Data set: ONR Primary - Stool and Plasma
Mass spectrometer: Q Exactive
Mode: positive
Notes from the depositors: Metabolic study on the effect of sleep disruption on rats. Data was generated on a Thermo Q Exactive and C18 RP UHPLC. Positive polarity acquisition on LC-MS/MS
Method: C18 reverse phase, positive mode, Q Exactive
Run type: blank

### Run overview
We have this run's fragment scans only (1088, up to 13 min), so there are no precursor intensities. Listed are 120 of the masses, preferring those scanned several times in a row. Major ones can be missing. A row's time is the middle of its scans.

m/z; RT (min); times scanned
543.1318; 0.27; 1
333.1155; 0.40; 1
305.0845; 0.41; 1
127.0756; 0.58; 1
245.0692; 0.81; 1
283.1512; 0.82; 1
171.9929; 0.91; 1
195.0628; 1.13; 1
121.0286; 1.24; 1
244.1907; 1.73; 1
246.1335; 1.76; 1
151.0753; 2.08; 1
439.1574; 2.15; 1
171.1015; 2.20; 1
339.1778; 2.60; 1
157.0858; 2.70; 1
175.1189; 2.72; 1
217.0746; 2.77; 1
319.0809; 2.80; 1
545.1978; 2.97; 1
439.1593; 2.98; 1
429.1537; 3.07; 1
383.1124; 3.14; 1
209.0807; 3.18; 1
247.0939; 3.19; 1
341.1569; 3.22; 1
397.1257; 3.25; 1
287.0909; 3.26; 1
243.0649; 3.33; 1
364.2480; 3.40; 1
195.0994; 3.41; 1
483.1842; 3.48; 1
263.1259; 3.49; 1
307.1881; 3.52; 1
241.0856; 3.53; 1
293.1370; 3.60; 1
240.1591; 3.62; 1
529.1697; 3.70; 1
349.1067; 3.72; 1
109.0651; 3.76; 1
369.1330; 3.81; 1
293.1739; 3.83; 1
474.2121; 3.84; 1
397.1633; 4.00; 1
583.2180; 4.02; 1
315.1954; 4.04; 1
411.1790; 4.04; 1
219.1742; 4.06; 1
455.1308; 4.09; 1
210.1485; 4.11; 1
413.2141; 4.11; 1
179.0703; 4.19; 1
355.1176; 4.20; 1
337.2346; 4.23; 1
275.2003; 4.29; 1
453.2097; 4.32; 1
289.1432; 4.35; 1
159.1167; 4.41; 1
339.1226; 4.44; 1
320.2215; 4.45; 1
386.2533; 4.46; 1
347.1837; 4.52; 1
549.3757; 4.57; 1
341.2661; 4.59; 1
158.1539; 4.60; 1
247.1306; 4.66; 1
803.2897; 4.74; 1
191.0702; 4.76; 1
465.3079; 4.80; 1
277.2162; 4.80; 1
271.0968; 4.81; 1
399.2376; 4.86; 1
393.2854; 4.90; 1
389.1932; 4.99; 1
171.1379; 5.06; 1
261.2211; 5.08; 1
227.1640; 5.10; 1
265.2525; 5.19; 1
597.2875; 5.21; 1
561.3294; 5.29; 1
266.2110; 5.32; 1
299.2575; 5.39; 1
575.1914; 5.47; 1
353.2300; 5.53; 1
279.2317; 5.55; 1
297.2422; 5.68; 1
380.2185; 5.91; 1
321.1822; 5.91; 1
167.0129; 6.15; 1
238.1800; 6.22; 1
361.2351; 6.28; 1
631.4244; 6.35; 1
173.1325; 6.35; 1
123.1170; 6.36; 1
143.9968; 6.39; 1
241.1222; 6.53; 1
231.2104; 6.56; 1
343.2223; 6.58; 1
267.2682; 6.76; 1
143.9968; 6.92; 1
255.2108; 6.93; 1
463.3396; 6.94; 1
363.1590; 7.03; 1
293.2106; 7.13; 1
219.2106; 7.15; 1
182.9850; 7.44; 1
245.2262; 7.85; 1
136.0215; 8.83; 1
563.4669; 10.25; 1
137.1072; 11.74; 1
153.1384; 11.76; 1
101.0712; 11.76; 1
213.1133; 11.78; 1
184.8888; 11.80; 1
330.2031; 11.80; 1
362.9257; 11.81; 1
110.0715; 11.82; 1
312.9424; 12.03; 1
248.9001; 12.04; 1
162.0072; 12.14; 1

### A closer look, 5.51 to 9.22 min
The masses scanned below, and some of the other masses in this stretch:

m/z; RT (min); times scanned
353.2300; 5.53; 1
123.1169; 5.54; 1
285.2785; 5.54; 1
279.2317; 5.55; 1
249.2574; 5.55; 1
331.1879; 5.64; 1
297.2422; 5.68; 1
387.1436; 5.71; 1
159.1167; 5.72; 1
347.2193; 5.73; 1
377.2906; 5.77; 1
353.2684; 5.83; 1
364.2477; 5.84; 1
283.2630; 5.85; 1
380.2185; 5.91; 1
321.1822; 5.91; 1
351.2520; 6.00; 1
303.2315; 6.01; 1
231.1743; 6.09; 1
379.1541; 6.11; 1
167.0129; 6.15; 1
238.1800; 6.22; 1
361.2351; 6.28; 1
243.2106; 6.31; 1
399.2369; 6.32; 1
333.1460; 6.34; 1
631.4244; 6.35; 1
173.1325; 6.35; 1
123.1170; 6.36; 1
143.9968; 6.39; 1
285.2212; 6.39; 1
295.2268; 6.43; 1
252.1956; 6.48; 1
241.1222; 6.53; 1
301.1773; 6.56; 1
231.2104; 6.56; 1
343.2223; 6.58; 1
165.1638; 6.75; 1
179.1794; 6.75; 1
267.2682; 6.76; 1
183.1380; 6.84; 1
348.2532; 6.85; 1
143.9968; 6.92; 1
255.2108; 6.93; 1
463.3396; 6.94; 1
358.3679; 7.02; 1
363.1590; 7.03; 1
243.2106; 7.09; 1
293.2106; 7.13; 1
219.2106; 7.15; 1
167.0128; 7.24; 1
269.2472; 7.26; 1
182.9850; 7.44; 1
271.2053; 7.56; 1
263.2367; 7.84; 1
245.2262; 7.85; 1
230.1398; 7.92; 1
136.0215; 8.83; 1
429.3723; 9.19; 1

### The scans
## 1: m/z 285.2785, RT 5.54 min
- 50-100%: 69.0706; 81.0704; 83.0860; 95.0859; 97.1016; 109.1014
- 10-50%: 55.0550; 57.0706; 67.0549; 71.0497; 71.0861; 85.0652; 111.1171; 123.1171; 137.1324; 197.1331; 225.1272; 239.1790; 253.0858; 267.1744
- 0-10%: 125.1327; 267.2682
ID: Ion formula C18H37O2+; adduct and structure open. (p = 1.00). Class: Fatty Acyls.
Peak formulas, by exact mass:
  55.0550 C4H7+
  57.0706 C4H9+
  67.0549 C5H7+
  69.0706 C5H9+
  71.0497 C4H7O+
  71.0861 C5H11+
  81.0704 C6H9+
  83.0860 C6H11+
  85.0652 C5H9O+
  95.0859 C7H11+
  97.1016 C7H13+
  109.1014 C8H13+
  111.1171 C8H15+
  123.1171 C9H15+
  125.1327 C9H17+
  137.1324 C10H17+
  267.2682 C18H35O+

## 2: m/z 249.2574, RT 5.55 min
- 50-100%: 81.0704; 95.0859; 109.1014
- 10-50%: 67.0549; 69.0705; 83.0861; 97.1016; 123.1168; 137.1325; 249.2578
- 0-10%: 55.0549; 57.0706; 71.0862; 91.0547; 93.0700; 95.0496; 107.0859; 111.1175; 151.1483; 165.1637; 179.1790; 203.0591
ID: Ion formula C18H33+; adduct and structure open. (p = 1.00).
Peak formulas, by exact mass:
  55.0549 C4H7+
  57.0706 C4H9+
  67.0549 C5H7+
  69.0705 C5H9+
  71.0862 C5H11+
  81.0704 C6H9+
  83.0861 C6H11+
  93.0700 C7H9+
  95.0859 C7H11+
  97.1016 C7H13+
  109.1014 C8H13+
  123.1168 C9H15+
  137.1325 C10H17+
  151.1483 C11H19+
  165.1637 C12H21+
  179.1790 C13H23+
  249.2578 precursor

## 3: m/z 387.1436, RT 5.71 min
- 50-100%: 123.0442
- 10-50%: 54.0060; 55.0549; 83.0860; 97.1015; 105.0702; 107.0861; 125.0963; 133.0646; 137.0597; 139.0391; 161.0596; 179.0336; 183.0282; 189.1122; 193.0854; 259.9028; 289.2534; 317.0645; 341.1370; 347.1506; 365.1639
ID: Level 4: C21H22O7 | [M+H]+.
Peak formulas, by exact mass:
  55.0549 C4H7+
  83.0860 C6H11+
  97.1015 C7H13+
  105.0702 C8H9+
  107.0861 C8H11+
  123.0442 C7H7O2+
  125.0963 C8H13O+
  133.0646 C9H9O+
  137.0597 C8H9O2+
  139.0391 C7H7O3+
  161.0596 C10H9O2+
  179.0336 C9H7O4+
  183.0282 C8H7O5+
  189.1122 C9H17O4+
  193.0854 C11H13O3+

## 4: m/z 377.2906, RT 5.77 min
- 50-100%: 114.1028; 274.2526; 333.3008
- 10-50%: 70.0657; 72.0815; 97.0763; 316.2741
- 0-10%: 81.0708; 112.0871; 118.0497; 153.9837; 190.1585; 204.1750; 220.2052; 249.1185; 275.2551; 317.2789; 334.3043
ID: Tentative composition C21H37N4O2+. (p = 0.71).
Peak formulas, by exact mass:
  70.0657 C4H8N+
  72.0815 C4H10N+
  81.0708 C6H9+
  97.0763 C5H9N2+
  112.0871 C5H10N3+
  114.1028 C5H12N3+
  190.1585 C13H20N+
  204.1750 C14H22N+
  274.2526 C19H32N+
  316.2741 C20H34N3+
  333.3008 C20H37N4+

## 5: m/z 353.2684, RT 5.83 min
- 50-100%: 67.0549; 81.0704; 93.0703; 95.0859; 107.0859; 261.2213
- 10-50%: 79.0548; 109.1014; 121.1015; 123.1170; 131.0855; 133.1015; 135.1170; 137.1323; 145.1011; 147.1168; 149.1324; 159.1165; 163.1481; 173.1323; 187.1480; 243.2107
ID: [M+H]+ of MG 18:3, C21H36O4. (p = 0.93).
Peak formulas, by exact mass:
  67.0549 C5H7+
  79.0548 C6H7+
  81.0704 C6H9+
  93.0703 C7H9+
  95.0859 C7H11+
  107.0859 C8H11+
  109.1014 C8H13+
  121.1015 C9H13+
  123.1170 C9H15+
  131.0855 C10H11+
  133.1015 C10H13+
  135.1170 C10H15+
  137.1323 C10H17+
  145.1011 C11H13+
  147.1168 C11H15+
  149.1324 C11H17+
  159.1165 C12H15+
  163.1481 C12H19+
  173.1323 C13H17+
  187.1480 C14H19+
  243.2107 C18H27+
  261.2213 C18H29O+

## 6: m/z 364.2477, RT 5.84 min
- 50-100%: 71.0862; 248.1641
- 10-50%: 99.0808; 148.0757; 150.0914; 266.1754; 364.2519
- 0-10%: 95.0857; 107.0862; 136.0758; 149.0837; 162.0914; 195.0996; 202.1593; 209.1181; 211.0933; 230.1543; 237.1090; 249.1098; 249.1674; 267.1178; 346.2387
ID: Ion formula C21H34NO4+; adduct and structure open. (p = 0.99).
Peak formulas, by exact mass:
  71.0862 C5H11+
  99.0808 C6H11O+
  136.0758 C8H10NO+
  148.0757 C9H10NO+
  150.0914 C9H12NO+
  202.1593 C14H20N+
  248.1641 C15H22NO2+
  266.1754 C15H24NO3+
  346.2387 C21H32NO3+
  364.2519 precursor

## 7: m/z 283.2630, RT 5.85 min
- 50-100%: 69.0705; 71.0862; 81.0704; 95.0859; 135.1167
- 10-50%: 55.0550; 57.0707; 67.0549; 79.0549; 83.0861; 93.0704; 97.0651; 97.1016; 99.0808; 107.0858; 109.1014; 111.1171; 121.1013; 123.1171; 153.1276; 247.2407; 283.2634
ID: Ion C18H35O2+, likely [M+H]+ of C18H34O2; structure open. (p = 0.79).
Peak formulas, by exact mass:
  55.0550 C4H7+
  57.0707 C4H9+
  67.0549 C5H7+
  69.0705 C5H9+
  71.0862 C5H11+
  79.0549 C6H7+
  81.0704 C6H9+
  83.0861 C6H11+
  93.0704 C7H9+
  95.0859 C7H11+
  97.0651 C6H9O+
  97.1016 C7H13+
  99.0808 C6H11O+
  107.0858 C8H11+
  109.1014 C8H13+
  111.1171 C8H15+
  121.1013 C9H13+
  123.1171 C9H15+
  135.1167 C10H15+
  153.1276 C10H17O+
  283.2634 precursor

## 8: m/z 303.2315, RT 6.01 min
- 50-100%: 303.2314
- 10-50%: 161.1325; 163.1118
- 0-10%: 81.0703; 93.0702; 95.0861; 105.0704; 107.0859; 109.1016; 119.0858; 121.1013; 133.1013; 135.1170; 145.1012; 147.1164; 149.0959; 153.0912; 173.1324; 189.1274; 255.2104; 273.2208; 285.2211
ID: Ion formula C20H31O2+; adduct and structure open. (p = 1.00).
Peak formulas, by exact mass:
  81.0703 C6H9+
  93.0702 C7H9+
  95.0861 C7H11+
  105.0704 C8H9+
  107.0859 C8H11+
  109.1016 C8H13+
  119.0858 C9H11+
  121.1013 C9H13+
  133.1013 C10H13+
  135.1170 C10H15+
  145.1012 C11H13+
  147.1164 C11H15+
  149.0959 C10H13O+
  153.0912 C9H13O2+
  161.1325 C12H17+
  163.1118 C11H15O+
  173.1324 C13H17+
  189.1274 C13H17O+
  255.2104 C19H27+
  273.2208 C19H29O+
  285.2211 C20H29O+
  303.2314 precursor

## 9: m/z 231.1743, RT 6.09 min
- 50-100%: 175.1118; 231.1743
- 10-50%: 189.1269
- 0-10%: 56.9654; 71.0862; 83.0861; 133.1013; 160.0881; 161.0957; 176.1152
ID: Ion formula C16H23O+; adduct and structure open. (p = 0.99).
Peak formulas, by exact mass:
  83.0861 C6H11+
  161.0957 C11H13O+
  175.1118 C12H15O+
  189.1269 C13H17O+
  231.1743 precursor

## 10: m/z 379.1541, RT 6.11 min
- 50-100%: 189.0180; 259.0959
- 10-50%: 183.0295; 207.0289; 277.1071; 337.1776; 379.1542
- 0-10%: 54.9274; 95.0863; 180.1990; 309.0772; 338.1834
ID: Tentative composition C23H23O5+. (p = 0.73).
Peak formulas, by exact mass:
  95.0863 C7H11+
  183.0295 C8H7O5+
  207.0289 C10H7O5+
  259.0959 C15H15O4+
  277.1071 C15H17O5+
  309.0772 C18H13O5+
  379.1542 precursor

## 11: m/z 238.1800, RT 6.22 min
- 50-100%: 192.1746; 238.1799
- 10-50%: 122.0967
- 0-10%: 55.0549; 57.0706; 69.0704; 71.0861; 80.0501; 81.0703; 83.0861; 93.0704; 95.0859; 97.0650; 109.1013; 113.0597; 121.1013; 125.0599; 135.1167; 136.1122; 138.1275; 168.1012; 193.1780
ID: Ion C14H24NO2+, likely [M+H]+ of C14H23NO2; structure open. (p = 0.98).
Peak formulas, by exact mass:
  55.0549 C4H7+
  57.0706 C4H9+
  69.0704 C5H9+
  81.0703 C6H9+
  83.0861 C6H11+
  93.0704 C7H9+
  95.0859 C7H11+
  97.0650 C6H9O+
  113.0597 C6H9O2+
  122.0967 C8H12N+
  125.0599 C7H9O2+
  135.1167 C10H15+
  136.1122 C9H14N+
  138.1275 C9H16N+
  168.1012 C9H14NO2+
  192.1746 C13H22N+
  238.1799 precursor

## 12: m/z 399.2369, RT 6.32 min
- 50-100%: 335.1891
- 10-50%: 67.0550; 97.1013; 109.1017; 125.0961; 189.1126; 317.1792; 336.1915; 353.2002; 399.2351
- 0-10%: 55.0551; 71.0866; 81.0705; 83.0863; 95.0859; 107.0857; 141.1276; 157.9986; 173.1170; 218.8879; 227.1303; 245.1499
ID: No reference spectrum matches. No confident formula. Small ions: 125.0961 C8H13O+, 109.1017 C8H13+, 107.0857 C8H11+, 97.1013 C7H13+, 95.0859 C7H11+, 81.0705 C6H9+.

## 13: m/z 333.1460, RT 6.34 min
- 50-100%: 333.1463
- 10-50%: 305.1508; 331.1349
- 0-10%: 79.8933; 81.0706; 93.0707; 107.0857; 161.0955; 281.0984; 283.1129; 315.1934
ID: Ion formula C20H22NaO3+; adduct and structure open. Another ion of the same compound would help confirm this. (p = 0.95).
Peak formulas, by exact mass:
  81.0706 C6H9+
  93.0707 C7H9+
  107.0857 C8H11+
  161.0955 C11H13O+
  305.1508 C19H22NaO2+
  333.1463 precursor

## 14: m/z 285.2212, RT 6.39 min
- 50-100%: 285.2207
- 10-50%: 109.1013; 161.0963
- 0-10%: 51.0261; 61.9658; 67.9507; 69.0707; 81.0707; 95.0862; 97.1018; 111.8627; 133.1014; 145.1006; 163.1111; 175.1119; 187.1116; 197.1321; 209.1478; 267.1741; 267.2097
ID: Ion formula C20H29O+; adduct and structure open. (p = 0.99). Class: Prenol lipids.
Peak formulas, by exact mass:
  69.0707 C5H9+
  81.0707 C6H9+
  95.0862 C7H11+
  97.1018 C7H13+
  109.1013 C8H13+
  133.1014 C10H13+
  145.1006 C11H13+
  161.0963 C11H13O+
  163.1111 C11H15O+
  175.1119 C12H15O+
  187.1116 C13H15O+
  197.1321 C15H17+
  285.2207 precursor

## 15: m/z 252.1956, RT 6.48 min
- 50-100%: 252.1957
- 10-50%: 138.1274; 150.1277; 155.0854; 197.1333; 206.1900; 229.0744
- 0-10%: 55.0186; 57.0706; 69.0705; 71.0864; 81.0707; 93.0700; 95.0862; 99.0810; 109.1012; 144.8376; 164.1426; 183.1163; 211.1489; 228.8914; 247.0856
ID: Ion formula C15H26NO2+; adduct and structure open. (p = 0.99).
Peak formulas, by exact mass:
  55.0186 C3H3O+
  57.0706 C4H9+
  69.0705 C5H9+
  71.0864 C5H11+
  81.0707 C6H9+
  93.0700 C7H9+
  95.0862 C7H11+
  99.0810 C6H11O+
  109.1012 C8H13+
  138.1274 C9H16N+
  150.1277 C10H16N+
  206.1900 C14H24N+
  252.1957 precursor

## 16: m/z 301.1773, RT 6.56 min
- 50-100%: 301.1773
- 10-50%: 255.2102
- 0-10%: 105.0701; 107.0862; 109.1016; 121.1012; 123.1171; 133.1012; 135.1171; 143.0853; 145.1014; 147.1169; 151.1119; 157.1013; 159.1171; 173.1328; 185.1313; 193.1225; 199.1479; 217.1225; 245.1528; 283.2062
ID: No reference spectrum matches. No confident formula. Small ions: 173.1328 C13H17+, 159.1171 C12H15+, 151.1119 C10H15O+, 147.1169 C11H15+, 145.1014 C11H13+, 135.1171 C10H15+, 133.1012 C10H13+, 123.1171 C9H15+, 121.1012 C9H13+, 109.1016 C8H13+, 107.0862 C8H11+, 105.0701 C8H9+.

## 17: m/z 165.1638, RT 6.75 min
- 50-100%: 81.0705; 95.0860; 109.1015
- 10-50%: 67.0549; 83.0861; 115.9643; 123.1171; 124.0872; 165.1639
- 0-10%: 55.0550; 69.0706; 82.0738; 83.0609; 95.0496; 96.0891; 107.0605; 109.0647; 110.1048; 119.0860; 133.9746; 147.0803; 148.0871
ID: Ion formula C12H21+; adduct and structure open. (p = 1.00).
Candidates for C12H22O [M+H-H2O]+, with the chance of each:
  0.06 Geosmin, CC1CCCC2(C)CCCCC12O
  0.06 dodeca-3,5-dien-2-ol, CCCCCCC=CC=CC(C)O
  0.03 CCC=CC=CC(O)CCCCC (in silico)
  0.85 something else
Peak formulas, by exact mass:
  55.0550 C4H7+
  67.0549 C5H7+
  69.0706 C5H9+
  81.0705 C6H9+
  83.0861 C6H11+
  95.0860 C7H11+
  109.1015 C8H13+
  123.1171 C9H15+
  165.1639 precursor

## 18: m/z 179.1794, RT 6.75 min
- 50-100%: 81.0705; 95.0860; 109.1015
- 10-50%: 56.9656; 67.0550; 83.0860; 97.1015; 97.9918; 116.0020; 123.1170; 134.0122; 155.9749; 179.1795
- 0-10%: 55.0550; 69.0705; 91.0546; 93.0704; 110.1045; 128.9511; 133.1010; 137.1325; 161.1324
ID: Ion formula C13H23+; adduct and structure open. (p = 1.00).
Peak formulas, by exact mass:
  55.0550 C4H7+
  67.0550 C5H7+
  69.0705 C5H9+
  81.0705 C6H9+
  83.0860 C6H11+
  93.0704 C7H9+
  95.0860 C7H11+
  97.1015 C7H13+
  109.1015 C8H13+
  123.1170 C9H15+
  137.1325 C10H17+
  179.1795 precursor

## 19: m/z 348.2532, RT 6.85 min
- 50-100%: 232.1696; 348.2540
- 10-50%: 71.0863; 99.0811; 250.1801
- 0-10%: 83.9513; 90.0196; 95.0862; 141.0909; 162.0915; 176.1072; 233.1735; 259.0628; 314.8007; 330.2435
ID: Ion formula C21H34NO3+; adduct and structure open. (p = 1.00).
Peak formulas, by exact mass:
  71.0863 C5H11+
  99.0811 C6H11O+
  162.0915 C10H12NO+
  176.1072 C11H14NO+
  232.1696 C15H22NO+
  250.1801 C15H24NO2+
  330.2435 C21H32NO2+
  348.2540 precursor

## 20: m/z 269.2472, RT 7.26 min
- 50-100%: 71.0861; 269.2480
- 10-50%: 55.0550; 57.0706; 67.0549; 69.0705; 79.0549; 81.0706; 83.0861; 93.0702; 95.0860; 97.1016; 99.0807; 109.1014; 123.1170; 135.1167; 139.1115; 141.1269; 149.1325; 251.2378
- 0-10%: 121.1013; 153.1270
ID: Ion C17H33O2+, likely [M+H]+ of C17H32O2; structure open. (p = 0.82).
Candidates for C17H32O2 [M+H]+, with the chance of each:
  0.24 heptadecane-6,9-dione, CCCCCCCCC(=O)CCC(=O)CCCCC
  0.76 something else
Peak formulas, by exact mass:
  55.0550 C4H7+
  57.0706 C4H9+
  67.0549 C5H7+
  69.0705 C5H9+
  71.0861 C5H11+
  79.0549 C6H7+
  81.0706 C6H9+
  83.0861 C6H11+
  93.0702 C7H9+
  95.0860 C7H11+
  97.1016 C7H13+
  99.0807 C6H11O+
  109.1014 C8H13+
  121.1013 C9H13+
  123.1170 C9H15+
  135.1167 C10H15+
  139.1115 C9H15O+
  141.1269 C9H17O+
  153.1270 C10H17O+
  251.2378 C17H31O+
  269.2480 precursor

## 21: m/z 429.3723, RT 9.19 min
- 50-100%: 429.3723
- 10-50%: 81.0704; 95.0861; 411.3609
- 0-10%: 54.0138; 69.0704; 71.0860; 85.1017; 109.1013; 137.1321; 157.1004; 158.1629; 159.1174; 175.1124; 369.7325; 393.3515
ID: Tentative composition C29H49O2+. The call may need more than this one scan. (p = 0.62).
Candidates for C29H48O2 [M+H]+, with the chance of each:
  0.09 6alpha-hydroxystigmast-4-en-3-one, CCC(CCC(C)C1CCC2C3CC(O)C4=CC(=O)CCC4(C)C3CCC12C)C(C)C
  0.05 CCC(CCC(C)C1CCC2C3C(=O)C=C4CC(O)CCC4(C)C3CCC12C)C(C)C
  0.86 something else
Peak formulas, by exact mass:
  69.0704 C5H9+
  71.0860 C5H11+
  81.0704 C6H9+
  85.1017 C6H13+
  95.0861 C7H11+
  109.1013 C8H13+
  137.1321 C10H17+
  157.1004 C12H13+
  159.1174 C12H15+
  175.1124 C12H15O+
  393.3515 C29H45+
  429.3723 precursor

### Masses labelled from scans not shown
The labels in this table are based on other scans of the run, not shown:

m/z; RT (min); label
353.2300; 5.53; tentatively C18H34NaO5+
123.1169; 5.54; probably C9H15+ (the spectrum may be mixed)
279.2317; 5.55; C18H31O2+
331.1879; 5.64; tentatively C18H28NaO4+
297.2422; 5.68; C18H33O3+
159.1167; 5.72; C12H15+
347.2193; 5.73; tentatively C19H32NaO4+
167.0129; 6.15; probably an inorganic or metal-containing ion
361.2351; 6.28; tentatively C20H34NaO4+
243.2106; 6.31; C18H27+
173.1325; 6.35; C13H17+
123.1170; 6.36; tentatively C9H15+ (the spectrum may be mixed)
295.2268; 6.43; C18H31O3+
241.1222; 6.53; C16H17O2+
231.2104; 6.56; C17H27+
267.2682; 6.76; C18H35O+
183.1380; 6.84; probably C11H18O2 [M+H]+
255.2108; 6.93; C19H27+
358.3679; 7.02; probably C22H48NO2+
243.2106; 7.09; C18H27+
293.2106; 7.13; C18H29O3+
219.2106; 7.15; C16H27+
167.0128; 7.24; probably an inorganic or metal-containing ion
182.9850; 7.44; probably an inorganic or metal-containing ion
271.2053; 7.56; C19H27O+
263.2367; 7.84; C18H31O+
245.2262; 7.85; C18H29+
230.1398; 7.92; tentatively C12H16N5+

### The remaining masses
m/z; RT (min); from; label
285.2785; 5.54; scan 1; C18H37O2+
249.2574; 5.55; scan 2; C18H33+
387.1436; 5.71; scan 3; probably C21H22O7 [M+H]+
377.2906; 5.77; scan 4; tentatively C21H37N4O2+
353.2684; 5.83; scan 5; MG 18:3, C21H36O4 [M+H]+
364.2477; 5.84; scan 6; C21H34NO4+
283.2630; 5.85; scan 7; probably C18H34O2 [M+H]+
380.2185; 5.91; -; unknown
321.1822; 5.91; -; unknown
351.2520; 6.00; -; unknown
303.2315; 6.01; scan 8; C20H31O2+
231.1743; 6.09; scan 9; C16H23O+
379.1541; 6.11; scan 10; tentatively C23H23O5+
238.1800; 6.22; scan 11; probably C14H23NO2 [M+H]+
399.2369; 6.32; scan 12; unknown
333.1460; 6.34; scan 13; probably C20H22NaO3+
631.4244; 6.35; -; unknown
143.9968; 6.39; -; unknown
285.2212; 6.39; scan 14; C20H29O+
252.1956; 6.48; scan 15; C15H26NO2+
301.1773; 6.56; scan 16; unknown
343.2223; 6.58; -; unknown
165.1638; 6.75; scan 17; C12H21+
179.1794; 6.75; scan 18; C13H23+
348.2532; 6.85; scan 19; C21H34NO3+
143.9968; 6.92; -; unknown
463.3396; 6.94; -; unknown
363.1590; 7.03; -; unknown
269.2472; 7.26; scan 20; probably C17H32O2 [M+H]+
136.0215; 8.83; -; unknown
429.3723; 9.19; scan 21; tentatively C29H49O2+